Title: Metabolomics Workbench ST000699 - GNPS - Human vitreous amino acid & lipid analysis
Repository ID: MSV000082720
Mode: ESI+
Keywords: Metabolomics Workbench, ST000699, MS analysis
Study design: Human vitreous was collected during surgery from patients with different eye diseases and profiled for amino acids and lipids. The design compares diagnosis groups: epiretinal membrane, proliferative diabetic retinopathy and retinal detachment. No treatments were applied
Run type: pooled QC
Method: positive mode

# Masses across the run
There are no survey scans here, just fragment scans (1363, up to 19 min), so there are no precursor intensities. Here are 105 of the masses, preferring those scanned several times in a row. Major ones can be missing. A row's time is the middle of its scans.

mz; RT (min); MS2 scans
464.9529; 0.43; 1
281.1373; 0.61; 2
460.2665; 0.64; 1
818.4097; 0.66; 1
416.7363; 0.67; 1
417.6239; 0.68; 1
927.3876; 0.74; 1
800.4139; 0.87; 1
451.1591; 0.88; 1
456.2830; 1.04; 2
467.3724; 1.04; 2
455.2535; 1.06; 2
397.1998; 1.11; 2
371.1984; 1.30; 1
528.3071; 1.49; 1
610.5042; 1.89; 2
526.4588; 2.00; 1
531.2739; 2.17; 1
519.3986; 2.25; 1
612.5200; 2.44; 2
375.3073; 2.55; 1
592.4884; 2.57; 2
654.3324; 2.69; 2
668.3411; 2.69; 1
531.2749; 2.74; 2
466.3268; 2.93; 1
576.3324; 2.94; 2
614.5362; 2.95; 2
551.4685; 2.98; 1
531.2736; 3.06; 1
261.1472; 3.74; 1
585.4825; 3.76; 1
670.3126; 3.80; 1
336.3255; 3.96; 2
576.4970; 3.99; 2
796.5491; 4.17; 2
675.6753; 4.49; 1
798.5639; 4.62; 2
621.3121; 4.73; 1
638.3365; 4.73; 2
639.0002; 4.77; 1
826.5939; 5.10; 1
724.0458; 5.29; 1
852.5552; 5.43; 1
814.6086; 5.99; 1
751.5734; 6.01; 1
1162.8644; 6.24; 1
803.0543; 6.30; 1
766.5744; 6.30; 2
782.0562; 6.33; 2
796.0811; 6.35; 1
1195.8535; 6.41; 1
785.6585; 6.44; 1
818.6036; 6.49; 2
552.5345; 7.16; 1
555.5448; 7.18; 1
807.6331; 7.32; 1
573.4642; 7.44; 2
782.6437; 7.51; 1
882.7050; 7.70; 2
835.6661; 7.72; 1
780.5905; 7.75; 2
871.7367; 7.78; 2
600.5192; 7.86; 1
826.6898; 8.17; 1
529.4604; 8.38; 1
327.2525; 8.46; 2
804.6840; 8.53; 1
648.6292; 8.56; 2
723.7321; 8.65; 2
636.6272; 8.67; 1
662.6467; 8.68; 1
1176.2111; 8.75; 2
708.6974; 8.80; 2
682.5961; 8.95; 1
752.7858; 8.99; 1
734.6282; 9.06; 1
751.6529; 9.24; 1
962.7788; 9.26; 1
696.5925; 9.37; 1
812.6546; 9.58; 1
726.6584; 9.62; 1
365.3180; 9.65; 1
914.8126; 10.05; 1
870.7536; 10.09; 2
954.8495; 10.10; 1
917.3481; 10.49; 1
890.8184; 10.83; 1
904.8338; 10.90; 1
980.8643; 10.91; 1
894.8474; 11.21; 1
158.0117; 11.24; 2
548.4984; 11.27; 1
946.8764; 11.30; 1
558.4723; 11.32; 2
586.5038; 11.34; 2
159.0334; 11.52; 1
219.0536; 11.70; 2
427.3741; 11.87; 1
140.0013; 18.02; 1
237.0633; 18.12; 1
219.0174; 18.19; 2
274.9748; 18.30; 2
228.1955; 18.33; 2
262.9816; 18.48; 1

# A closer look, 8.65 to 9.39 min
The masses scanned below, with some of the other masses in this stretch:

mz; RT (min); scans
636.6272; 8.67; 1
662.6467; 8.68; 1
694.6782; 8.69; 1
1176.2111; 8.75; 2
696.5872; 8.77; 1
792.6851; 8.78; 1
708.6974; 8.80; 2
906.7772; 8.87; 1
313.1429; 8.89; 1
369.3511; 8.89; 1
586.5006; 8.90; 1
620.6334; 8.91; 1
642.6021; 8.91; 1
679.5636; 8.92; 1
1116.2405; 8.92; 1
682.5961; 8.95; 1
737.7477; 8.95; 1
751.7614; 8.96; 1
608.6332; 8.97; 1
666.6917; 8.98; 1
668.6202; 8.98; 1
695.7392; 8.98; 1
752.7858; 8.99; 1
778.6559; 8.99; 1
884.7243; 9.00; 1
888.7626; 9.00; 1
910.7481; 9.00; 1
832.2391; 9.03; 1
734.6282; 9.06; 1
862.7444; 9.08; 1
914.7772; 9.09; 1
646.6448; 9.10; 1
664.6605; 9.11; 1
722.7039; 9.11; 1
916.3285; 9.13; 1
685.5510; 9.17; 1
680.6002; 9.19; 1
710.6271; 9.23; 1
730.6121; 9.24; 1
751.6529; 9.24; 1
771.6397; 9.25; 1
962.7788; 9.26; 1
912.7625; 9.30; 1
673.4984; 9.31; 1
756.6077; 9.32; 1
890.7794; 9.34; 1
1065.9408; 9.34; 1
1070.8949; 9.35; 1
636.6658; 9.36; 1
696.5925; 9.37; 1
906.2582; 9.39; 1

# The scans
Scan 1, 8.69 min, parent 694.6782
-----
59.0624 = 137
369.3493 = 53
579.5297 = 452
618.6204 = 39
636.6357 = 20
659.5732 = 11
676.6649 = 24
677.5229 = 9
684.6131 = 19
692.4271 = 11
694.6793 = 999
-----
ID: Reads as inorganic or metal-containing ion.

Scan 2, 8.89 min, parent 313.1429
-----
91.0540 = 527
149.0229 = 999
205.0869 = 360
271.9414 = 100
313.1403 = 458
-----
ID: Likely Benzyl butyl phthalate, CCCCOC(=O)c1ccccc1C(=O)OCc1ccccc1 or a close isomer (C19H20O4, [M+H]+). Class: Benzene and substituted derivatives.
Assigned peaks: m/z 313.1403 C19H21O4+ precursor; m/z 205.0869 C12H13O3+; m/z 149.0229 C8H5O3+; m/z 91.0540 C7H7+
Candidates for C19H20O4 [M+H]+, with the chance of each: Benzyl butyl phthalate, CCCCOC(=O)c1ccccc1C(=O)OCc1ccccc1: 0.45; other: 0.55

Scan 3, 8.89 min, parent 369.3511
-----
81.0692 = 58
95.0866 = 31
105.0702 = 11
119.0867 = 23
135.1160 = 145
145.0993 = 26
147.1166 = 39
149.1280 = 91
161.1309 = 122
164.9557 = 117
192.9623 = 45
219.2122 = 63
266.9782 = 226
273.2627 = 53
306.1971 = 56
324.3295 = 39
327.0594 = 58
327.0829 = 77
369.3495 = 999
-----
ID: Best ion formula, uncertain: C27H45+. This scan alone may not settle the call.

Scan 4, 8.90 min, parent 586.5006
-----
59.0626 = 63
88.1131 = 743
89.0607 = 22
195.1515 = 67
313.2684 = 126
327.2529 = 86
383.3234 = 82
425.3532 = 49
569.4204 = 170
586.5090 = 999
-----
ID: Best ion formula, uncertain: C34H68NO6+. Class: Glycerolipids.
Assigned peaks: m/z 586.5090 C34H68NO6+ precursor; m/z 327.2529 C19H35O4+

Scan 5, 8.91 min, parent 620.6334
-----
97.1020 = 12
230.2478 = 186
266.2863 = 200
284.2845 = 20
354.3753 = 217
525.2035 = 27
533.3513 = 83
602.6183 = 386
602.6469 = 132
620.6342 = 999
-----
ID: The ion is C41H82NO2+. Class: Sphingolipids. This scan alone may not settle the call.
Assigned peaks: m/z 620.6342 C41H82NO2+ precursor; m/z 354.3753 C23H48NO+; m/z 266.2863 C18H36N+; m/z 230.2478 C14H32NO+
Candidates for C41H81NO2 [M+H]+, with the chance of each: CCCCCCCCCCCCCC=CC(O)C(C)NC(=O)CCCCCCCCCCCCCCCCCCCCCC (in silico): 0.19; other: 0.81

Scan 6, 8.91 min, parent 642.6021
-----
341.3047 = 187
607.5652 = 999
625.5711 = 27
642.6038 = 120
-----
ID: Best ion formula, uncertain: C39H80NO5+.
Assigned peaks: m/z 642.6038 C39H80NO5+ precursor; m/z 607.5652 C39H75O4+; m/z 341.3047 C21H41O3+

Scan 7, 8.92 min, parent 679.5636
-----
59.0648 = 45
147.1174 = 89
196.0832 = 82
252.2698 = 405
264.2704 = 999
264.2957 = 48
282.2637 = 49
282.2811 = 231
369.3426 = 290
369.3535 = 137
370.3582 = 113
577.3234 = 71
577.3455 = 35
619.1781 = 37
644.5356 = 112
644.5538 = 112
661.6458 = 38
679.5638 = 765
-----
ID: Best ion formula, uncertain: C45H75O4+. This scan alone may not settle the call.

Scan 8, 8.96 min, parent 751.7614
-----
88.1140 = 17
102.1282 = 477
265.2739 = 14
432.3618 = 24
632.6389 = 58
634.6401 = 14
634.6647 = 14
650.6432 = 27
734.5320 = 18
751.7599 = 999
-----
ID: Fragments with one fitting formula: 102.1282 C6H16N+. Ranked ion formulas (unconfirmed): C48H99N2O3+ 0.13. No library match.

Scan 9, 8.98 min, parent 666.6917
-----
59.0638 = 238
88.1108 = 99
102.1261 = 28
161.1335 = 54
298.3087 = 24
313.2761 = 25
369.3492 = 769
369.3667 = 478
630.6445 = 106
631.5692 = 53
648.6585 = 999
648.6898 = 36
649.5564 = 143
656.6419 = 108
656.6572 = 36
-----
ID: Reads as inorganic or metal-containing ion. This scan alone may not settle the call.

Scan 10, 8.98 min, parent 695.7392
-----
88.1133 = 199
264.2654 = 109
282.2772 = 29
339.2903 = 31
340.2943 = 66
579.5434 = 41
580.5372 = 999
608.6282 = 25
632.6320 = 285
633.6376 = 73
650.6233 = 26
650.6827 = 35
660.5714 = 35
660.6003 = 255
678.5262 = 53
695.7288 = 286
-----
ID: Reads as inorganic or metal-containing ion.

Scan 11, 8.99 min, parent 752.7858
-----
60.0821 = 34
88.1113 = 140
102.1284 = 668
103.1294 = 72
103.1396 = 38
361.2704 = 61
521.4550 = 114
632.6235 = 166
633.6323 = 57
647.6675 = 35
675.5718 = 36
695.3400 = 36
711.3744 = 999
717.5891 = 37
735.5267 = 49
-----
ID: Fragments with one fitting formula: 102.1284 C6H16N+, 88.1113 C5H14N+. No formula scored well. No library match.

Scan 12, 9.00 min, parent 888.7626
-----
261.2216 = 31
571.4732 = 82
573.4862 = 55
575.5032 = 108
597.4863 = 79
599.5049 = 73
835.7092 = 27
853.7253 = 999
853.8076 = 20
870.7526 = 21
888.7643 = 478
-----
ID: Ion C55H102NO7+, likely [M+NH4]+ of C55H98O7; structure open. Class: Glycerolipids.
Assigned peaks: m/z 888.7643 C55H102NO7+ precursor; m/z 853.7253 C55H97O6+; m/z 599.5049 C39H67O4+; m/z 575.5032 C37H67O4+; m/z 573.4862 C37H65O4+; m/z 571.4732 C37H63O4+

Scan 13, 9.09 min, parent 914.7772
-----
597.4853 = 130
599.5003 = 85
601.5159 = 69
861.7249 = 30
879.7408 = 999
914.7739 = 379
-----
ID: Best ion formula, uncertain: C57H104NO7+.
Assigned peaks: m/z 914.7739 C57H104NO7+ precursor; m/z 879.7408 C57H99O6+; m/z 601.5159 C39H69O4+; m/z 599.5003 C39H67O4+; m/z 597.4853 C39H65O4+

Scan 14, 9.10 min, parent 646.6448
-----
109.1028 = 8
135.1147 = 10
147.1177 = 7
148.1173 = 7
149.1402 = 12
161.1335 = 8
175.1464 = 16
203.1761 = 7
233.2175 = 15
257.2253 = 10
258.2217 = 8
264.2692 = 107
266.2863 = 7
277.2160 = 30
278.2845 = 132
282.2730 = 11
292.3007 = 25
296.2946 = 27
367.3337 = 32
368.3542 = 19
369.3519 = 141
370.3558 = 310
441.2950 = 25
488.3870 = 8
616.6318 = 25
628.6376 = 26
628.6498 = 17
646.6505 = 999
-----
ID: The ion is C43H84NO2+.

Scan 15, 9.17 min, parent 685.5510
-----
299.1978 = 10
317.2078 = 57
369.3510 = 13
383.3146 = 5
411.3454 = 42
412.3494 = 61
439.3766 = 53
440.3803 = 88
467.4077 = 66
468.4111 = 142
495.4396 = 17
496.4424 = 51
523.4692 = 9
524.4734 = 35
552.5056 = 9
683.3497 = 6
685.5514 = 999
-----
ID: The ion is C45H74NaO3+. This ion alone may not settle the call.

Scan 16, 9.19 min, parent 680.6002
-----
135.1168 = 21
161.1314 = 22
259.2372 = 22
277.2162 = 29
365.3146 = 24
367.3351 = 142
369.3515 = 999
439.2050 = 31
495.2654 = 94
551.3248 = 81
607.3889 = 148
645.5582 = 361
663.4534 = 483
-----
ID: Ion C45H78NO3+, likely [M+NH4]+ of C45H74O3; structure open. Class: Steroids and steroid derivatives.
Assigned peaks: m/z 645.5582 C45H73O2+; m/z 369.3515 C27H45+; m/z 367.3351 C27H43+

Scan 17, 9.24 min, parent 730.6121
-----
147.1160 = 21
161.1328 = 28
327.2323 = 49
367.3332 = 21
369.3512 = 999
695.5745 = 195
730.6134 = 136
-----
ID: Probably CE 22:6;O, C49H76O3, as [M+NH4]+.
Assigned peaks: m/z 730.6134 C49H80NO3+ precursor; m/z 695.5745 C49H75O2+; m/z 369.3512 C27H45+; m/z 327.2323 C22H31O2+

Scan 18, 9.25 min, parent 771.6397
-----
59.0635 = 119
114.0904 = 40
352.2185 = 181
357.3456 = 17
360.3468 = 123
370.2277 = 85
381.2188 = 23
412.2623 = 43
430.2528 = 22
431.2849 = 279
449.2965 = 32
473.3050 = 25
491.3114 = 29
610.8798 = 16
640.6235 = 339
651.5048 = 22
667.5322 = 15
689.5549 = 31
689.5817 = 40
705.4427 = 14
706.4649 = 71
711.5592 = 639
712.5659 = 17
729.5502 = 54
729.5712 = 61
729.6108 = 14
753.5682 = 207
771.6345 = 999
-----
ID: Best ion formula, uncertain: C51H83N2O3+. This ion alone may not settle the call.
Assigned peaks: m/z 771.6345 C51H83N2O3+ precursor; m/z 711.5592 C48H73NO3+•; m/z 689.5817 C49H73N2+; m/z 431.2849 C29H37NO2+•; m/z 412.2623 C29H34NO+; m/z 360.3468 C21H46NO3+; m/z 352.2185 C27H28+•; m/z 114.0904 C6H12NO+

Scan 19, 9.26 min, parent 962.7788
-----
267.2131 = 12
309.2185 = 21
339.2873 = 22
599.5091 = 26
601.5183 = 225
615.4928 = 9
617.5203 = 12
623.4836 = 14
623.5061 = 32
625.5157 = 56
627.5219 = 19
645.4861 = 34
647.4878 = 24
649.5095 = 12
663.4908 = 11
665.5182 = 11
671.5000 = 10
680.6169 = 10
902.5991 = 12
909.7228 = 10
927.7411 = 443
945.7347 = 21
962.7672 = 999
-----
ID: Best ion formula, uncertain: C59H105NNaO7+. This ion alone may not settle the call.
Assigned peaks: m/z 645.4861 C41H66NaO4+; m/z 309.2185 C20H30NaO+

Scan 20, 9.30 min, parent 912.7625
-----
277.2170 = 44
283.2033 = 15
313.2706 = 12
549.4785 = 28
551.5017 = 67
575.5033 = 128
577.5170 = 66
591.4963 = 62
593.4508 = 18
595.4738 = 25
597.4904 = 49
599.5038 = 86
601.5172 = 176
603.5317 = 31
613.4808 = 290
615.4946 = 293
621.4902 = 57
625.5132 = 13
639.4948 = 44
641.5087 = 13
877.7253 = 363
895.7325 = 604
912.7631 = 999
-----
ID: The ion is C57H102NO7+. Class: Glycerolipids.
Assigned peaks: m/z 912.7631 C57H102NO7+ precursor; m/z 877.7253 C57H97O6+; m/z 639.4948 C41H67O5+; m/z 615.4946 C39H67O5+; m/z 613.4808 C39H65O5+; m/z 603.5317 C39H71O4+; m/z 601.5172 C39H69O4+; m/z 599.5038 C39H67O4+; m/z 597.4904 C39H65O4+; m/z 595.4738 C39H63O4+; m/z 591.4963 C37H67O5+; m/z 577.5170 C37H69O4+; m/z 575.5033 C37H67O4+; m/z 551.5017 C35H67O4+; m/z 277.2170 C18H29O2+

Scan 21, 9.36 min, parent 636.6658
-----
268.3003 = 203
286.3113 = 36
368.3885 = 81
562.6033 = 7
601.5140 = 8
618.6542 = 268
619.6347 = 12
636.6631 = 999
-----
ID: [M+H]+ of C42H85NO2; a weak lead is N-[(2S,3R)-3-hydroxyoctadecan-2-yl]tetracosanamide, CCCCCCCCCCCCCCCCCCCCCCCC(=O)NC(C)C(O)CCCCCCCCCCCCCCC or something close to it.
Assigned peaks: m/z 636.6631 C42H86NO2+ precursor; m/z 618.6542 C42H84NO+; m/z 368.3885 C24H50NO+; m/z 286.3113 C18H40NO+; m/z 268.3003 C18H38N+

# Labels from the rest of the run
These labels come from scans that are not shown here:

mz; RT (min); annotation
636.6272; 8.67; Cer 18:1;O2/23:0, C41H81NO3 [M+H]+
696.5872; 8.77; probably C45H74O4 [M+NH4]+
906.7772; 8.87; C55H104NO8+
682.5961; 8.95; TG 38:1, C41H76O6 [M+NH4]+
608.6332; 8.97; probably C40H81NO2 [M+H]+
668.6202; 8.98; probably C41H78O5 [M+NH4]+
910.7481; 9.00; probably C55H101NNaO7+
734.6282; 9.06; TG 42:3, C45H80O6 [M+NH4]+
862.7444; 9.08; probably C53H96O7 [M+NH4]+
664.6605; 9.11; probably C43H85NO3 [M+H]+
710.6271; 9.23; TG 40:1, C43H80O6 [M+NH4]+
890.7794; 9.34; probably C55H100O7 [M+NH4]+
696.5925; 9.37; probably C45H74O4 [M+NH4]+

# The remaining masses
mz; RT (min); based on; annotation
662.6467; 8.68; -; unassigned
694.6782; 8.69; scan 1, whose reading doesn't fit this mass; unassigned
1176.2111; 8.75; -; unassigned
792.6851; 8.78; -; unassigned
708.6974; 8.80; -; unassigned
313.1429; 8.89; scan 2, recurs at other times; likely Benzyl butyl phthalate or an isomer, C19H20O4 [M+H]+, usually a lab contaminant (perhaps background, or a peak's tail)
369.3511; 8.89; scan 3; tentatively C27H45+
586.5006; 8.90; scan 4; tentatively C34H68NO6+
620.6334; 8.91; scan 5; probably C41H82NO2+
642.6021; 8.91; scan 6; tentatively C39H80NO5+
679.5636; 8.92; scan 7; tentatively C45H75O4+
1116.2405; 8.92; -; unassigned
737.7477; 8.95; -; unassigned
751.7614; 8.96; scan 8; unassigned
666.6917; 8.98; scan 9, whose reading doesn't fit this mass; unassigned
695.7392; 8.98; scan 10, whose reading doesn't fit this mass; unassigned
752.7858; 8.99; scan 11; unassigned
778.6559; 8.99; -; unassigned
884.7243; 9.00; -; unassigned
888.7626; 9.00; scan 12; probably C55H98O7 [M+NH4]+
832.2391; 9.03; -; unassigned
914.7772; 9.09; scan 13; tentatively C57H104NO7+
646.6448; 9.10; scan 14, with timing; probably [M+H-H2O]+ of the molecule that gives 664.6605 (C43H85NO3)
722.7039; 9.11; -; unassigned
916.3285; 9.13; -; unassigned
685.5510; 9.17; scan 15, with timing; probably [M+Na]+ of the molecule that gives 680.6002 (C45H74O3)
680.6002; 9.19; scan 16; probably C45H74O3 [M+NH4]+
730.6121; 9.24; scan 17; likely CE 22:6;O, C49H76O3 [M+NH4]+
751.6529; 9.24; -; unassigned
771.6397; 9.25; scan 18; tentatively C51H83N2O3+
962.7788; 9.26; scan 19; tentatively C59H105NNaO7+
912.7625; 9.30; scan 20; C57H102NO7+
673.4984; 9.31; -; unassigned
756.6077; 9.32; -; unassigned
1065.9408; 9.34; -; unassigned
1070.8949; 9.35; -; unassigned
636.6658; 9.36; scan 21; tentatively N-[(2S,3R)-3-hydroxyoctadecan-2-yl]tetracosanamide or an isomer, C42H85NO2 [M+H]+
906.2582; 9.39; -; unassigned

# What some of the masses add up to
- At 9.11 min, 2 masses probably come from one molecule, C43H85NO3: 664.6605 [M+H]+ and 646.6448 [M+H-H2O]+.
- At 9.19 min, 2 masses probably come from one molecule, C45H74O3: 680.6002 [M+NH4]+ and 685.5510 [M+Na]+.